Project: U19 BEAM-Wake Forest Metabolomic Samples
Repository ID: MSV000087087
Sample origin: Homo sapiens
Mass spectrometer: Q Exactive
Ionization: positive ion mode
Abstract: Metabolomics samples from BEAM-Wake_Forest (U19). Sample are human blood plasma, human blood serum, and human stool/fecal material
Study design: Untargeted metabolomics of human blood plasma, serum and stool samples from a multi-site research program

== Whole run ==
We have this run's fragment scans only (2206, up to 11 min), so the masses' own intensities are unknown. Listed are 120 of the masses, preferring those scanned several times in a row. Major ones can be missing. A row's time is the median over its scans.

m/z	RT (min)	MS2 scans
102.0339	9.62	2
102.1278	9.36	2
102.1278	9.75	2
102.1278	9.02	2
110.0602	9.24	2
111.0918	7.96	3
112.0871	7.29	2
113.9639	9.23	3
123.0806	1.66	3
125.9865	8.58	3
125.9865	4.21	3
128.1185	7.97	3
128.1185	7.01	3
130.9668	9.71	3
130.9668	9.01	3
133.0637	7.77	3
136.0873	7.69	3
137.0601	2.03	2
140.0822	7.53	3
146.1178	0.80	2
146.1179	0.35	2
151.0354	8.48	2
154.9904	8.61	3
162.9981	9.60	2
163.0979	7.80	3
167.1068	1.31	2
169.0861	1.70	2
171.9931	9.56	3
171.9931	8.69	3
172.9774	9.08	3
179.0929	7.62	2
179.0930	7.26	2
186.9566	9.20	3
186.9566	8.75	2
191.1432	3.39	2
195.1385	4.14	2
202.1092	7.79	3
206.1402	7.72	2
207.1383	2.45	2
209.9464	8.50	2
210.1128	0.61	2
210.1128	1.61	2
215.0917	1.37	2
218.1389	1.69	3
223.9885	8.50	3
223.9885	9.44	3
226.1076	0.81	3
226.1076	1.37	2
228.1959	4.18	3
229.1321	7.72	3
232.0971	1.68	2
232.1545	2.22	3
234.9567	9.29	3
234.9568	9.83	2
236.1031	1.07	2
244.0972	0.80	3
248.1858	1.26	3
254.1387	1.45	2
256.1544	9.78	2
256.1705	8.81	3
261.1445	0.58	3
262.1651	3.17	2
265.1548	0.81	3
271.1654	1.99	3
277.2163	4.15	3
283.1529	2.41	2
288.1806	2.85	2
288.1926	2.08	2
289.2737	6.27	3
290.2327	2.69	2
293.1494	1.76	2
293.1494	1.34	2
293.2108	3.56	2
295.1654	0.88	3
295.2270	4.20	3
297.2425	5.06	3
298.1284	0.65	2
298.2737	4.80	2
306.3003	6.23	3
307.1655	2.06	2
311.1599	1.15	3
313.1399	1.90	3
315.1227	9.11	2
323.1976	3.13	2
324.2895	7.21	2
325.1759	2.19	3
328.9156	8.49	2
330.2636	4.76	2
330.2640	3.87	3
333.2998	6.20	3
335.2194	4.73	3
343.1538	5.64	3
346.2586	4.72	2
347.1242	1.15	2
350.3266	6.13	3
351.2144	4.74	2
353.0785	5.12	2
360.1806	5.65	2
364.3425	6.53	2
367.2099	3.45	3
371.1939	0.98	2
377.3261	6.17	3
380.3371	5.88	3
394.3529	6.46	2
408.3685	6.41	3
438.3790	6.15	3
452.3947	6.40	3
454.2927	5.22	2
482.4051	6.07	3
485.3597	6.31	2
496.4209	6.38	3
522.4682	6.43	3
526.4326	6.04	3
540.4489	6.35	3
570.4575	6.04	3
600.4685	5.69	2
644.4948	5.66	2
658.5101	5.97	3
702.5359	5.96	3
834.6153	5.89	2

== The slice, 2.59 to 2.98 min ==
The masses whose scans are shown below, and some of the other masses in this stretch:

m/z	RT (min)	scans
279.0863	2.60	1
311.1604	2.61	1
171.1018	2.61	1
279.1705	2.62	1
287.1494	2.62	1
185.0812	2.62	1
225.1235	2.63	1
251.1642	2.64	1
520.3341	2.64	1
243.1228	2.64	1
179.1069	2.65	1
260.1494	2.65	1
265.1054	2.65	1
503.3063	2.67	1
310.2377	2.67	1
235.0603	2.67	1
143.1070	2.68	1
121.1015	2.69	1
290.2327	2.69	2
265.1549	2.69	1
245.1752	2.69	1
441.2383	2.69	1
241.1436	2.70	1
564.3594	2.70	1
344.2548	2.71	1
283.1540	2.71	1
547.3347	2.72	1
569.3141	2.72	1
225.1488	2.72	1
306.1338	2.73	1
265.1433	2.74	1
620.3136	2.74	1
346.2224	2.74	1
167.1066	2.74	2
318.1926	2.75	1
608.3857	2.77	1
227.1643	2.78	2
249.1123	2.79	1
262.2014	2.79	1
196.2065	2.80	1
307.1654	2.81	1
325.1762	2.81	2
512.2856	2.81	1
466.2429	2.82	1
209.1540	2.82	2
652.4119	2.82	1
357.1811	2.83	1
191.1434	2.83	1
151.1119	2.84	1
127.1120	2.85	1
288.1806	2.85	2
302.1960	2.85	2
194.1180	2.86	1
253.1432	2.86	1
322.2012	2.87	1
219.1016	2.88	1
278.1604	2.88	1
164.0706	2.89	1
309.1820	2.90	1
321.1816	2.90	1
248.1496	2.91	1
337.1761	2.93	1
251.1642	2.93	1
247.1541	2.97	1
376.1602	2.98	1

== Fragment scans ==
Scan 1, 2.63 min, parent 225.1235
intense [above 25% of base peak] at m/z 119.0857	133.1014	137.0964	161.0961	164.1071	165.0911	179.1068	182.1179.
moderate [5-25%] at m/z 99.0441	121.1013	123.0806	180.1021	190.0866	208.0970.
Composition C11H17N2O3+; not identified further.
Assigned peaks: 99.0441: C5H7O2+ | 119.0857: C9H11+ | 121.1013: C9H13+ | 123.0806: C8H11O+ | 133.1014: C10H13+ loss of CH4N2O3 | 137.0964: C9H13O+ loss of C2H4N2O2 | 164.1071: C10H14NO+ loss of CH3NO2 | 165.0911: C10H13O2+ loss of CH4N2O | 180.1021: C10H14NO2+ loss of CH3NO | 182.1179: C10H16NO2+ loss of HNCO | 190.0866: C11H12NO2+ loss of H2O + NH3 | 208.0970: C11H14NO3+ loss of NH3
Chance of each structure for C11H16N2O3 [M+H]+: Butalbital, C=CCC1(CC(C)C)C(=O)NC(=O)NC1=O 0.08 | 4-(1-carbamoylpiperidin-2-yl)penta-2,4-dienoic acid, C=C(C=CC(=O)O)C1CCCCN1C(N)=O 0.03 | other 0.89

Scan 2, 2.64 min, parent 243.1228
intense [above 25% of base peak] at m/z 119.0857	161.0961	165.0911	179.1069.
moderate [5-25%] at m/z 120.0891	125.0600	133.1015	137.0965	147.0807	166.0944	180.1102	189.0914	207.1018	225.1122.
Composition C12H19O5+; not identified further.
Assigned peaks: 119.0857: C9H11+ | 125.0600: C7H9O2+ | 133.1015: C10H13+ | 137.0965: C9H13O+ | 147.0807: C10H11O+ | 161.0961: C11H13O+ | 165.0911: C10H13O2+ loss of C2H6O3 | 179.1069: C11H15O2+ loss of CH2O2 + H2O | 189.0914: C12H13O2+ loss of 3 H2O | 207.1018: C12H15O3+ loss of 2 H2O | 225.1122: C12H17O4+ loss of H2O

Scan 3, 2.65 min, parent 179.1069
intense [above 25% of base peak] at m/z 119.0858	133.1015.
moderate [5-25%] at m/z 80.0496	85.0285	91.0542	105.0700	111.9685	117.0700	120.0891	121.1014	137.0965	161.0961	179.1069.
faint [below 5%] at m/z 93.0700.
Composition C11H15O2+; not identified further.
Assigned peaks: 85.0285: C4H5O2+ loss of C7H10 | 91.0542: C7H7+ loss of C4H8O2 | 93.0700: C7H9+ loss of C4H6O2 | 105.0700: C8H9+ loss of C3H6O2 | 117.0700: C9H9+ loss of C2H6O2 | 119.0858: C9H11+ loss of C2H4O2 | 121.1014: C9H13+ loss of C2H2O2 | 133.1015: C10H13+ loss of CH2O2 | 137.0965: C9H13O+ loss of C2H2O | 161.0961: C11H13O+ loss of H2O | 179.1069: C11H15O2+ precursor

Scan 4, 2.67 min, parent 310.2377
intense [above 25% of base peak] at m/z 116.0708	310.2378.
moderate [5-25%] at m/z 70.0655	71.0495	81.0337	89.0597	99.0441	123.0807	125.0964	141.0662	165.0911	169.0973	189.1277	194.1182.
Tentative composition C18H32NO3+.
Assigned peaks: 70.0655: C4H8N+ | 71.0495: C4H7O+ | 81.0337: C5H5O+ | 99.0441: C5H7O2+ | 116.0708: C5H10NO2+ | 123.0807: C8H11O+ | 125.0964: C8H13O+ | 165.0911: C10H13O2+ | 194.1182: C11H16NO2+ | 310.2378: C18H32NO3+ precursor

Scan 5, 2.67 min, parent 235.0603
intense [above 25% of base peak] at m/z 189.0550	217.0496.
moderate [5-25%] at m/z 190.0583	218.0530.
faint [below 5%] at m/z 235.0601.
Likely formula C12H10O5 ([M+H]+, ion C12H11O5+).
Assigned peaks: 189.0550: C11H9O3+ loss of CH2O2 | 217.0496: C12H9O4+ loss of H2O | 235.0601: C12H11O5+ precursor
Chance of each structure for C12H10O5 [M+H]+: Cc1cc(=O)c2c(CC(=O)O)cc(O)cc2o1 0.12 | Anhydrobrazilic Acid, COc1ccc2c(=O)c(CC(=O)O)coc2c1 0.08 | 6-acetyl-5,7-dihydroxy-2-methylchromen-4-one, CC(=O)c1c(O)cc2oc(C)cc(=O)c2c1O 0.04 | other 0.76

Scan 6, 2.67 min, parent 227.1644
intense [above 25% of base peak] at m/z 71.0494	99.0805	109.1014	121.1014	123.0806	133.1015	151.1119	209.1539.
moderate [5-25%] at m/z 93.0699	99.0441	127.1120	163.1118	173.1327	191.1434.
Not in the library, but it fragments like 7-methylidene-10-oxo-4-propan-2-ylundec-5-enoic acid (C=C(C=CC(CCC(=O)O)C(C)C)CCC(C)=O) offset by -26.0157 = -C2H2. Formula C13H22O3, [M+H]+. The link is tentative.
Assigned peaks: 71.0494: C4H7O+ | 93.0699: C7H9+ | 99.0441: C5H7O2+ | 109.1014: C8H13+ | 121.1014: C9H13+ | 123.0806: C8H11O+ | 127.1120: C8H15O+ | 133.1015: C10H13+ | 151.1119: C10H15O+ loss of C3H8O2 | 163.1118: C11H15O+ | 173.1327: C13H17+ loss of 3 H2O | 191.1434: C13H19O+ loss of 2 H2O | 209.1539: C13H21O2+ loss of H2O

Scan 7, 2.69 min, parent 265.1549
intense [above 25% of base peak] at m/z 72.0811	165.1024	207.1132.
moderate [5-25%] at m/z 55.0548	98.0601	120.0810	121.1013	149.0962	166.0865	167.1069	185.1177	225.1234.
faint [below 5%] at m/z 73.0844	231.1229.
Composition C14H21N2O3+; not identified further. Likely class: Carboxylic acids and derivatives.
Assigned peaks: 55.0548: C4H7+ | 72.0811: C4H10N+ | 98.0601: C5H8NO+ | 120.0810: C8H10N+ | 121.1013: C9H13+ | 149.0962: C10H13O+ | 165.1024: C9H13N2O+ | 166.0865: C9H12NO2+ loss of C5H9NO | 185.1177: C10H17O3+ loss of C4H4N2 | 207.1132: C11H15N2O2+ loss of C3H6O | 225.1234: C11H17N2O3+ loss of C3H4

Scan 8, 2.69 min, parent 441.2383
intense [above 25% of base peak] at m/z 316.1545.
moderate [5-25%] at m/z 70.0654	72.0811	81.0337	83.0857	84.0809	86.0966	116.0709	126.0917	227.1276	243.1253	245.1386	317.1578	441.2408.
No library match. Tentative formulas, best first: C25H33N2O5+, score 0.80. If C25H33N2O5+: fragments: 316.1545 C18H22NO4+, 245.1386 C12H21O5+, 227.1276 C12H19O4+, 126.0917 C7H12NO+, 116.0709 C5H10NO2+, 86.0966 C5H12N+, 84.0809 C5H10N+, 83.0857 C6H11+, 81.0337 C5H5O+, 72.0811 C4H10N+, 70.0654 C4H8N+.

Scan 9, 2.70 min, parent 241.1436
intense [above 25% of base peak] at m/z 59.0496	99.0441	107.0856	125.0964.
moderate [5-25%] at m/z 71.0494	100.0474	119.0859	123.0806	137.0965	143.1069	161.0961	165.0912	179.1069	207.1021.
Composition C13H21O4+; not identified further.
Assigned peaks: 59.0496: C3H7O+ | 71.0494: C4H7O+ | 99.0441: C5H7O2+ | 107.0856: C8H11+ | 119.0859: C9H11+ | 123.0806: C8H11O+ | 125.0964: C8H13O+ | 137.0965: C9H13O+ | 143.1069: C8H15O2+ loss of C5H6O2 | 161.0961: C11H13O+ | 165.0912: C10H13O2+ loss of C3H8O2 | 179.1069: C11H15O2+ loss of C2H6O2 | 207.1021: C12H15O3+

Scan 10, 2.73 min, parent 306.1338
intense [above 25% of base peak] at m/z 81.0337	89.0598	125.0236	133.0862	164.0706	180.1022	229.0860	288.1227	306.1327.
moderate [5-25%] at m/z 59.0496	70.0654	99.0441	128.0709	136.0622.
Composition C16H20NO5+; not identified further.
Assigned peaks: 59.0496: C3H7O+ | 70.0654: C4H8N+ | 81.0337: C5H5O+ | 89.0598: C4H9O2+ | 99.0441: C5H7O2+ | 125.0236: C6H5O3+ | 128.0709: C6H10NO2+ | 133.0862: C6H13O3+ | 164.0706: C9H10NO2+ | 180.1022: C10H14NO2+ | 229.0860: C14H13O3+ loss of C2H7NO2 | 288.1227: C16H18NO4+ loss of H2O | 306.1327: C16H20NO5+ precursor

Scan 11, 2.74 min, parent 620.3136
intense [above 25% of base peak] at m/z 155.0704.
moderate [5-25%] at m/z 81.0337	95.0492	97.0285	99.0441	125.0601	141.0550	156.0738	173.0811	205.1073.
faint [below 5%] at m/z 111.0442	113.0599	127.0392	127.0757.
Likely formula C25H46O16 ([M+NH4]+, ion C25H50NO16+). Likely class: Organooxygen compounds.
Assigned peaks: 81.0337: C5H5O+ | 95.0492: C6H7O+ | 97.0285: C5H5O2+ | 99.0441: C5H7O2+ | 111.0442: C6H7O2+ | 113.0599: C6H9O2+ | 125.0601: C7H9O2+ | 127.0757: C7H11O2+ | 141.0550: C7H9O3+ | 155.0704: C8H11O3+ | 173.0811: C8H13O4+ | 205.1073: C9H17O5+
Chance of each structure for C25H46O16 [M+NH4]+: COCC1OC(OC2C(COC)OC(OC)C(OC)C2OC)C(OC)C(OC)C1OC1OC(CO)C(O)C(O)C1O 0.04 | COCC1OC(CO)C(OCC2OC(CO)C(COCC3OC(CO)C(COC)C(O)C3O)C(O)C2O)C(O)C1O 0.04 | COCC1OC(O)C(OC)C(OC)C1OC1OC(COC)C(OC2OC(CO)C(O)C(OC)C2O)C(OC)C1OC (in silico) 0.03 | other 0.89

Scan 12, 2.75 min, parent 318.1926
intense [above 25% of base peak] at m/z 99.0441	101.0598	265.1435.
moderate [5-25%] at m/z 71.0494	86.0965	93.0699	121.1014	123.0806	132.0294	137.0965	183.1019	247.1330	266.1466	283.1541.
Likely formula C15H24O6 ([M+NH4]+, ion C15H28NO6+).
Assigned peaks: 71.0494: C4H7O+ | 93.0699: C7H9+ | 99.0441: C5H7O2+ | 101.0598: C5H9O2+ | 121.1014: C9H13+ | 123.0806: C8H11O+ | 137.0965: C9H13O+ | 183.1019: C10H15O3+ | 247.1330: C15H19O3+ | 265.1435: C15H21O4+ loss of 2 H2O + NH3 | 283.1541: C15H23O5+ loss of H2O + NH3

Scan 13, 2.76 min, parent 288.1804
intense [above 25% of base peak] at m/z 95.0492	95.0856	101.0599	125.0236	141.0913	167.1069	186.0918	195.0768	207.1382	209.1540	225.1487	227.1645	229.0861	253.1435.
Tentative composition C14H26NO5+.
Assigned peaks: 95.0492: C6H7O+ | 95.0856: C7H11+ | 101.0599: C5H9O2+ | 125.0236: C6H5O3+ | 141.0913: C8H13O2+ | 167.1069: C10H15O2+ | 186.0918: C12H12NO+ | 207.1382: C13H19O2+ | 209.1540: C13H21O2+ loss of CH5NO3 | 225.1487: C13H21O3+ loss of CH5NO2 | 227.1645: C13H23O3+ loss of CH3NO2 | 253.1435: C14H21O4+ loss of H2O + NH3

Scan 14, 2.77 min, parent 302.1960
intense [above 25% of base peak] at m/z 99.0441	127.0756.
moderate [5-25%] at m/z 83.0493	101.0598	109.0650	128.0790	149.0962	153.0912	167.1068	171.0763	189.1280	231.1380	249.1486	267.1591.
Likely formula C15H24O5 ([M+NH4]+, ion C15H28NO5+).
Assigned peaks: 83.0493: C5H7O+ | 99.0441: C5H7O2+ | 101.0598: C5H9O2+ | 109.0650: C7H9O+ | 127.0756: C7H11O2+ | 149.0962: C10H13O+ | 153.0912: C9H13O2+ | 167.1068: C10H15O2+ | 189.1280: C13H17O+ | 231.1380: C15H19O2+ | 249.1486: C15H21O3+ loss of 2 H2O + NH3 | 267.1591: C15H23O4+ loss of H2O + NH3
Chance of each structure for C15H24O5 [M+NH4]+: 14-hydroxypentadecane-2,5,8,11-tetrone, CC(=O)CCC(=O)CCC(=O)CCC(=O)CCC(C)O 0.15 | other 0.85

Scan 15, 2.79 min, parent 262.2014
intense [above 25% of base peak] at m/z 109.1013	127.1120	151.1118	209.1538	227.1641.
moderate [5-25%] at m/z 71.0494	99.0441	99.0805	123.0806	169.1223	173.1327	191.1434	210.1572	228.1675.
Likely formula C13H24O4 ([M+NH4]+, ion C13H28NO4+).
Assigned peaks: 71.0494: C4H7O+ | 99.0441: C5H7O2+ | 99.0805: C6H11O+ | 109.1013: C8H13+ | 123.0806: C8H11O+ | 127.1120: C8H15O+ | 151.1118: C10H15O+ | 169.1223: C10H17O2+ | 173.1327: C13H17+ | 191.1434: C13H19O+ | 209.1538: C13H21O2+ loss of 2 H2O + NH3 | 227.1641: C13H23O3+ loss of H2O + NH3
Chance of each structure for C13H24O4 [M+NH4]+: CC(=O)CCC(O)C1(C)CCC(C(C)(C)O)O1 0.11 | other 0.89

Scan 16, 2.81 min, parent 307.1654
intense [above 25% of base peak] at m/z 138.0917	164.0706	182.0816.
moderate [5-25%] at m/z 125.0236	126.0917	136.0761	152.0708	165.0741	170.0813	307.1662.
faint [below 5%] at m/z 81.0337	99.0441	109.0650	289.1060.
Composition C16H23N2O4+; not identified further.
Assigned peaks: 125.0236: C6H5O3+ | 126.0917: C7H12NO+ | 136.0761: C8H10NO+ | 138.0917: C8H12NO+ | 152.0708: C8H10NO2+ | 164.0706: C9H10NO2+ | 170.0813: C8H12NO3+ | 182.0816: C9H12NO3+ | 307.1662: C16H23N2O4+ precursor

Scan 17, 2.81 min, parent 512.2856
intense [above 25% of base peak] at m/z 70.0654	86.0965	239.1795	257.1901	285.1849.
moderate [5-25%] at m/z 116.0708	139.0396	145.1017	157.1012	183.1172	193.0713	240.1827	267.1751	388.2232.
Tentative composition C26H42NO9+.
Assigned peaks: 139.0396: C7H7O3+ | 145.1017: C11H13+ | 157.1012: C12H13+ | 183.1172: C14H15+ | 193.0713: C7H13O6+ | 239.1795: C18H23+ | 257.1901: C18H25O+ | 267.1751: C19H23O+ | 285.1849: C19H25O2+

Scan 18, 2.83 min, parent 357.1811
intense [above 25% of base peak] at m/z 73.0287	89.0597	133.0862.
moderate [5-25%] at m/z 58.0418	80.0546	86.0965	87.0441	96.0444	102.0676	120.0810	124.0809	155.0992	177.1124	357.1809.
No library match. Tentative formulas, best first: C20H25N2O4+, score 0.74. Top candidate: [M+H]+ of C20H24N2O4. If C20H25N2O4+: assigned product ions: 120.0810 C8H10N+, 96.0444 C5H6NO+, 87.0441 C4H7O2+, 86.0965 C5H12N+, 73.0287 C3H5O2+.

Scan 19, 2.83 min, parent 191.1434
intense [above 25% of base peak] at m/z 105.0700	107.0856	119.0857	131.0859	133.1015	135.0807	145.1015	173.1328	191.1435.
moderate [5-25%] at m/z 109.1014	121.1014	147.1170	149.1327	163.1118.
Elutes with scan 6, and the two masses fit one molecule, C13H22O3, as [M+H]+ there and [M+H-2H2O]+ here. So this ion is probably C13H19O+.
Assigned peaks: 105.0700: C8H9+ loss of C5H10O | 107.0856: C8H11+ loss of C5H8O | 109.1014: C8H13+ loss of C5H6O | 119.0857: C9H11+ loss of C4H8O | 121.1014: C9H13+ loss of C4H6O | 131.0859: C10H11+ loss of C3H8O | 133.1015: C10H13+ loss of C3H6O | 135.0807: C9H11O+ loss of C4H8 | 145.1015: C11H13+ loss of C2H6O | 147.1170: C11H15+ loss of C2H4O | 149.1327: C11H17+ loss of C2H2O | 163.1118: C11H15O+ loss of C2H4 | 173.1328: C13H17+ loss of H2O | 191.1435: C13H19O+ precursor

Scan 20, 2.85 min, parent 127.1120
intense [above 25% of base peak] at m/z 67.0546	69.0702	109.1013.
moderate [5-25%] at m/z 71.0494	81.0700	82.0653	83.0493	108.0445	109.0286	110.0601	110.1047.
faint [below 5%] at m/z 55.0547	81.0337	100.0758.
Composition C8H15O+; not identified further.
Assigned peaks: 55.0547: C4H7+ loss of C4H8O | 67.0546: C5H7+ loss of C3H8O | 69.0702: C5H9+ loss of C3H6O | 71.0494: C4H7O+ loss of C4H8 | 81.0700: C6H9+ loss of C2H6O | 83.0493: C5H7O+ loss of C3H8 | 109.1013: C8H13+ loss of H2O
Chance of each structure for C8H14O [M+H]+: sulcatone, CC(=O)CCC=C(C)C 0.17 | 5-Octen-2-one, CCC=CCCC(C)=O 0.05 | 5-Methyl-5-hepten-2-one, CC=C(C)CCC(C)=O 0.05 | other 0.73

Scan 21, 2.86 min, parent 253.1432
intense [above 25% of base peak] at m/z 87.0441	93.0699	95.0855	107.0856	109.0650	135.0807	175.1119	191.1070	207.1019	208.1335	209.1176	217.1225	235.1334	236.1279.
Tentative composition C14H21O4+.
Assigned peaks: 87.0441: C4H7O2+ | 93.0699: C7H9+ | 95.0855: C7H11+ | 107.0856: C8H11+ | 109.0650: C7H9O+ | 135.0807: C9H11O+ | 175.1119: C12H15O+ loss of C2H6O3 | 191.1070: C12H15O2+ loss of C2H6O2 | 207.1019: C12H15O3+ loss of C2H6O | 209.1176: C12H17O3+ loss of C2H4O | 217.1225: C14H17O2+ loss of 2 H2O | 235.1334: C14H19O3+ loss of H2O

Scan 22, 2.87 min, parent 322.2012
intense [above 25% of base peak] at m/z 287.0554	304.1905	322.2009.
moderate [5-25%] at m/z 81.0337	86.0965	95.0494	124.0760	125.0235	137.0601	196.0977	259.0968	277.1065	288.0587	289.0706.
Composition C18H28NO4+; not identified further.
Assigned peaks: 81.0337: C5H5O+ | 86.0965: C5H12N+ | 95.0494: C6H7O+ | 124.0760: C7H10NO+ | 125.0235: C6H5O3+ | 137.0601: C8H9O2+ | 196.0977: C10H14NO3+ | 304.1905: C18H26NO3+ loss of H2O | 322.2009: C18H28NO4+ precursor

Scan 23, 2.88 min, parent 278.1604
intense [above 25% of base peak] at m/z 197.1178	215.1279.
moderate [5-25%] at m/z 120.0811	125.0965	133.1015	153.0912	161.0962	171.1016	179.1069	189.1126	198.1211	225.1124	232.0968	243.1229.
Likely formula C12H20O6 ([M+NH4]+, ion C12H24NO6+).
Assigned peaks: 125.0965: C8H13O+ | 133.1015: C10H13+ | 153.0912: C9H13O2+ | 161.0962: C11H13O+ | 171.1016: C9H15O3+ | 179.1069: C11H15O2+ | 189.1126: C9H17O4+ loss of C3H7NO2 | 197.1178: C11H17O3+ | 215.1279: C11H19O4+ loss of CH5NO2 | 225.1124: C12H17O4+ loss of 2 H2O + NH3 | 243.1229: C12H19O5+ loss of H2O + NH3
Chance of each structure for C12H20O6 [M+NH4]+: O=C(O)CCCCCCCC(=O)CC(O)C(=O)O (in silico) 0.14 | 8-[(2S,4S)-2,4-dihydroxy-3-oxooxolan-2-yl]octanoic acid, O=C(O)CCCCCCCC1(O)OCC(O)C1=O 0.09 | other 0.77

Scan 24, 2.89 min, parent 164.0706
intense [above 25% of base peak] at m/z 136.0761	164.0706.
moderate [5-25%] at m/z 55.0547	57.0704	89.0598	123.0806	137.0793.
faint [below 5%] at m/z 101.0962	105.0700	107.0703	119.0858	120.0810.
Composition C9H10NO2+; not identified further.
Assigned peaks: 55.0547: C4H7+ | 105.0700: C8H9+ loss of CHNO2 | 136.0761: C8H10NO+ loss of CO | 164.0706: C9H10NO2+ precursor

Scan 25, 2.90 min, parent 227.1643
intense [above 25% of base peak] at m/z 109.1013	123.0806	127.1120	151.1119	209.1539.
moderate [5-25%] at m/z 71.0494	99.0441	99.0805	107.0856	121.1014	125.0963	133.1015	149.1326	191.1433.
Comes out with scan 15, and together they fit one molecule, C13H24O4, as [M+NH4]+ there and [M+H-H2O]+ here. That would make the ion C13H23O3+.
Assigned peaks: 71.0494: C4H7O+ | 99.0441: C5H7O2+ | 107.0856: C8H11+ | 109.1013: C8H13+ | 121.1014: C9H13+ | 123.0806: C8H11O+ | 127.1120: C8H15O+ | 133.1015: C10H13+ | 149.1326: C11H17+ loss of C2H6O3 | 151.1119: C10H15O+ loss of C3H8O2 | 191.1433: C13H19O+ loss of 2 H2O | 209.1539: C13H21O2+ loss of H2O

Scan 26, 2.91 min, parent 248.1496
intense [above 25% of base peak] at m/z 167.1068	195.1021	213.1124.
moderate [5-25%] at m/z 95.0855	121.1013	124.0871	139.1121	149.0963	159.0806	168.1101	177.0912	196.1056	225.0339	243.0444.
Likely formula C11H18O5 ([M+NH4]+, ion C11H22NO5+).
Assigned peaks: 95.0855: C7H11+ | 121.1013: C9H13+ | 139.1121: C9H15O+ | 149.0963: C10H13O+ | 159.0806: C11H11O+ | 167.1068: C10H15O2+ | 177.0912: C11H13O2+ | 195.1021: C11H15O3+ loss of 2 H2O + NH3 | 213.1124: C11H17O4+ loss of H2O + NH3
Chance of each structure for C11H18O5 [M+NH4]+: 4-oxoundecanedioic acid, O=C(O)CCCCCCC(=O)CCC(=O)O (in silico) 0.13 | 6-oxoundecanedioic acid, O=C(O)CCCCC(=O)CCCCC(=O)O 0.04 | 5-oxoundecanedioic acid, O=C(O)CCCCCC(=O)CCCC(=O)O 0.03 | other 0.80

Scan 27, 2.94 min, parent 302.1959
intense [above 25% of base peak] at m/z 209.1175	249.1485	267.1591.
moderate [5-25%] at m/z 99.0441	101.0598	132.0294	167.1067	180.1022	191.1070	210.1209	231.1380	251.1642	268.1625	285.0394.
Likely formula C15H24O5 ([M+NH4]+, ion C15H28NO5+).
Assigned peaks: 99.0441: C5H7O2+ | 101.0598: C5H9O2+ | 167.1067: C10H15O2+ | 191.1070: C12H15O2+ | 209.1175: C12H17O3+ | 231.1380: C15H19O2+ | 249.1485: C15H21O3+ loss of 2 H2O + NH3 | 267.1591: C15H23O4+ loss of H2O + NH3

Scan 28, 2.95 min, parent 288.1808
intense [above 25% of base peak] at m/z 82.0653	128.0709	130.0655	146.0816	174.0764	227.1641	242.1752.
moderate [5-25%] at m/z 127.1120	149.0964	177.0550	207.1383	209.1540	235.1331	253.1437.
Likely formula C14H25NO5 ([M+H]+, ion C14H26NO5+). Likely class: Carboxylic acids and derivatives.
Assigned peaks: 82.0653: C5H8N+ | 127.1120: C8H15O+ | 128.0709: C6H10NO2+ | 130.0655: C9H8N+ | 146.0816: C6H12NO3+ | 149.0964: C10H13O+ | 174.0764: C7H12NO4+ | 207.1383: C13H19O2+ | 209.1540: C13H21O2+ loss of CH5NO3 | 227.1641: C13H23O3+ loss of CH3NO2 | 235.1331: C14H19O3+ loss of 2 H2O + NH3 | 242.1752: C13H24NO3+ loss of CH2O2 | 253.1437: C14H21O4+ loss of H2O + NH3

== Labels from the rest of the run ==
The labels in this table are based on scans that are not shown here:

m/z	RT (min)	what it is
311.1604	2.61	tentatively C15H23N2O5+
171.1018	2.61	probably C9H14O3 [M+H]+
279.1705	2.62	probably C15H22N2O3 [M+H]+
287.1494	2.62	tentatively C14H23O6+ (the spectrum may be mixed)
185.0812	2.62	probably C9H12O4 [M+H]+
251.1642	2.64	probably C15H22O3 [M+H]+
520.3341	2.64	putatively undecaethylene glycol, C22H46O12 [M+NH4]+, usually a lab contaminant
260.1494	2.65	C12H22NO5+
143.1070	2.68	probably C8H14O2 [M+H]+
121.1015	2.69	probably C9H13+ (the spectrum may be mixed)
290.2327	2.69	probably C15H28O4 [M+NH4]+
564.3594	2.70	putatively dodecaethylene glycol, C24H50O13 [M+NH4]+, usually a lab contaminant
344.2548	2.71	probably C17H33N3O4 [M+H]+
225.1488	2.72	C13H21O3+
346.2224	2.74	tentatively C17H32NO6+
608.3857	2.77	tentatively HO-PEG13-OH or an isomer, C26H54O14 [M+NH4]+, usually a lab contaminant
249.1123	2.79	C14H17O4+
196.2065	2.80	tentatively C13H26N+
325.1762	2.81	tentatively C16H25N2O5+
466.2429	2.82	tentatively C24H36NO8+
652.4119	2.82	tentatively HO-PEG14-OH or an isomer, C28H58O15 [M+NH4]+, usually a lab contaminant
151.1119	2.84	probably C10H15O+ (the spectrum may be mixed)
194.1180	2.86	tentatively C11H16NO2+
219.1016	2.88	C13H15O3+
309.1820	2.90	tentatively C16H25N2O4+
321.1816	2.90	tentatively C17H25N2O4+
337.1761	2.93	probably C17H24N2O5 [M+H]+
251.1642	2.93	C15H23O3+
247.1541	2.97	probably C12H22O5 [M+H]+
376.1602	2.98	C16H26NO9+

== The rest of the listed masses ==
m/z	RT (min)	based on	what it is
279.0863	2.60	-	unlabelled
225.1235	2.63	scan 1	C11H17N2O3+
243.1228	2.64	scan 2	C12H19O5+
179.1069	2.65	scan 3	C11H15O2+
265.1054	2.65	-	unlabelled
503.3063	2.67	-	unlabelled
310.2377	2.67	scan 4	tentatively C18H32NO3+
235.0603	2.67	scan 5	probably C12H10O5 [M+H]+
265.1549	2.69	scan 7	C14H21N2O3+
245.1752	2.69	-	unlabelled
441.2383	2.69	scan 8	unlabelled
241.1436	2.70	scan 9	C13H21O4+
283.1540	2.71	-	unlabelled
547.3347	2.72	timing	probably [M+H]+ of the molecule that gives 564.3594 (putatively dodecaethylene glycol), usually a lab contaminant
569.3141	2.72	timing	probably [M+Na]+ of the molecule that gives 564.3594 (putatively dodecaethylene glycol), usually a lab contaminant
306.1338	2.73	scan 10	C16H20NO5+
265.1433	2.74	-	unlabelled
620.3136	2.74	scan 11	probably C25H46O16 [M+NH4]+
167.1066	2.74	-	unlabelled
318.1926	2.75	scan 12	probably C15H24O6 [M+NH4]+
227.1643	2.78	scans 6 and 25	probably C13H22O3 [M+H]+
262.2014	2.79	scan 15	probably C13H24O4 [M+NH4]+
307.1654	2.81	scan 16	C16H23N2O4+
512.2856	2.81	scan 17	tentatively C26H42NO9+
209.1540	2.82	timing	probably [M+H-H2O]+ of the molecule that gives 227.1643 (C13H22O3)
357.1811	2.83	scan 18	unlabelled
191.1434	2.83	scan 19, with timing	probably [M+H-2H2O]+ of the molecule that gives 227.1643 (C13H22O3)
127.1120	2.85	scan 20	C8H15O+
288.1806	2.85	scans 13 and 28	probably C14H25NO5 [M+H]+
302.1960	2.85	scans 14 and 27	probably C15H24O5 [M+NH4]+
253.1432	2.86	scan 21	tentatively C14H21O4+
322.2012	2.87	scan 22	C18H28NO4+
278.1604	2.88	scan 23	probably C12H20O6 [M+NH4]+
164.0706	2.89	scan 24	C9H10NO2+
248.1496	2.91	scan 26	probably C11H18O5 [M+NH4]+

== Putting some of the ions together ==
- At 2.70 min, 3 masses probably come from one molecule, putatively dodecaethylene glycol (C24H50O13), usually a lab contaminant: 564.3594 [M+NH4]+, 547.3347 [M+H]+ and 569.3141 [M+Na]+.
- At 2.78 min, 3 masses probably come from one molecule, C13H22O3: 227.1643 [M+H]+, 209.1540 [M+H-H2O]+ and 191.1434 [M+H-2H2O]+.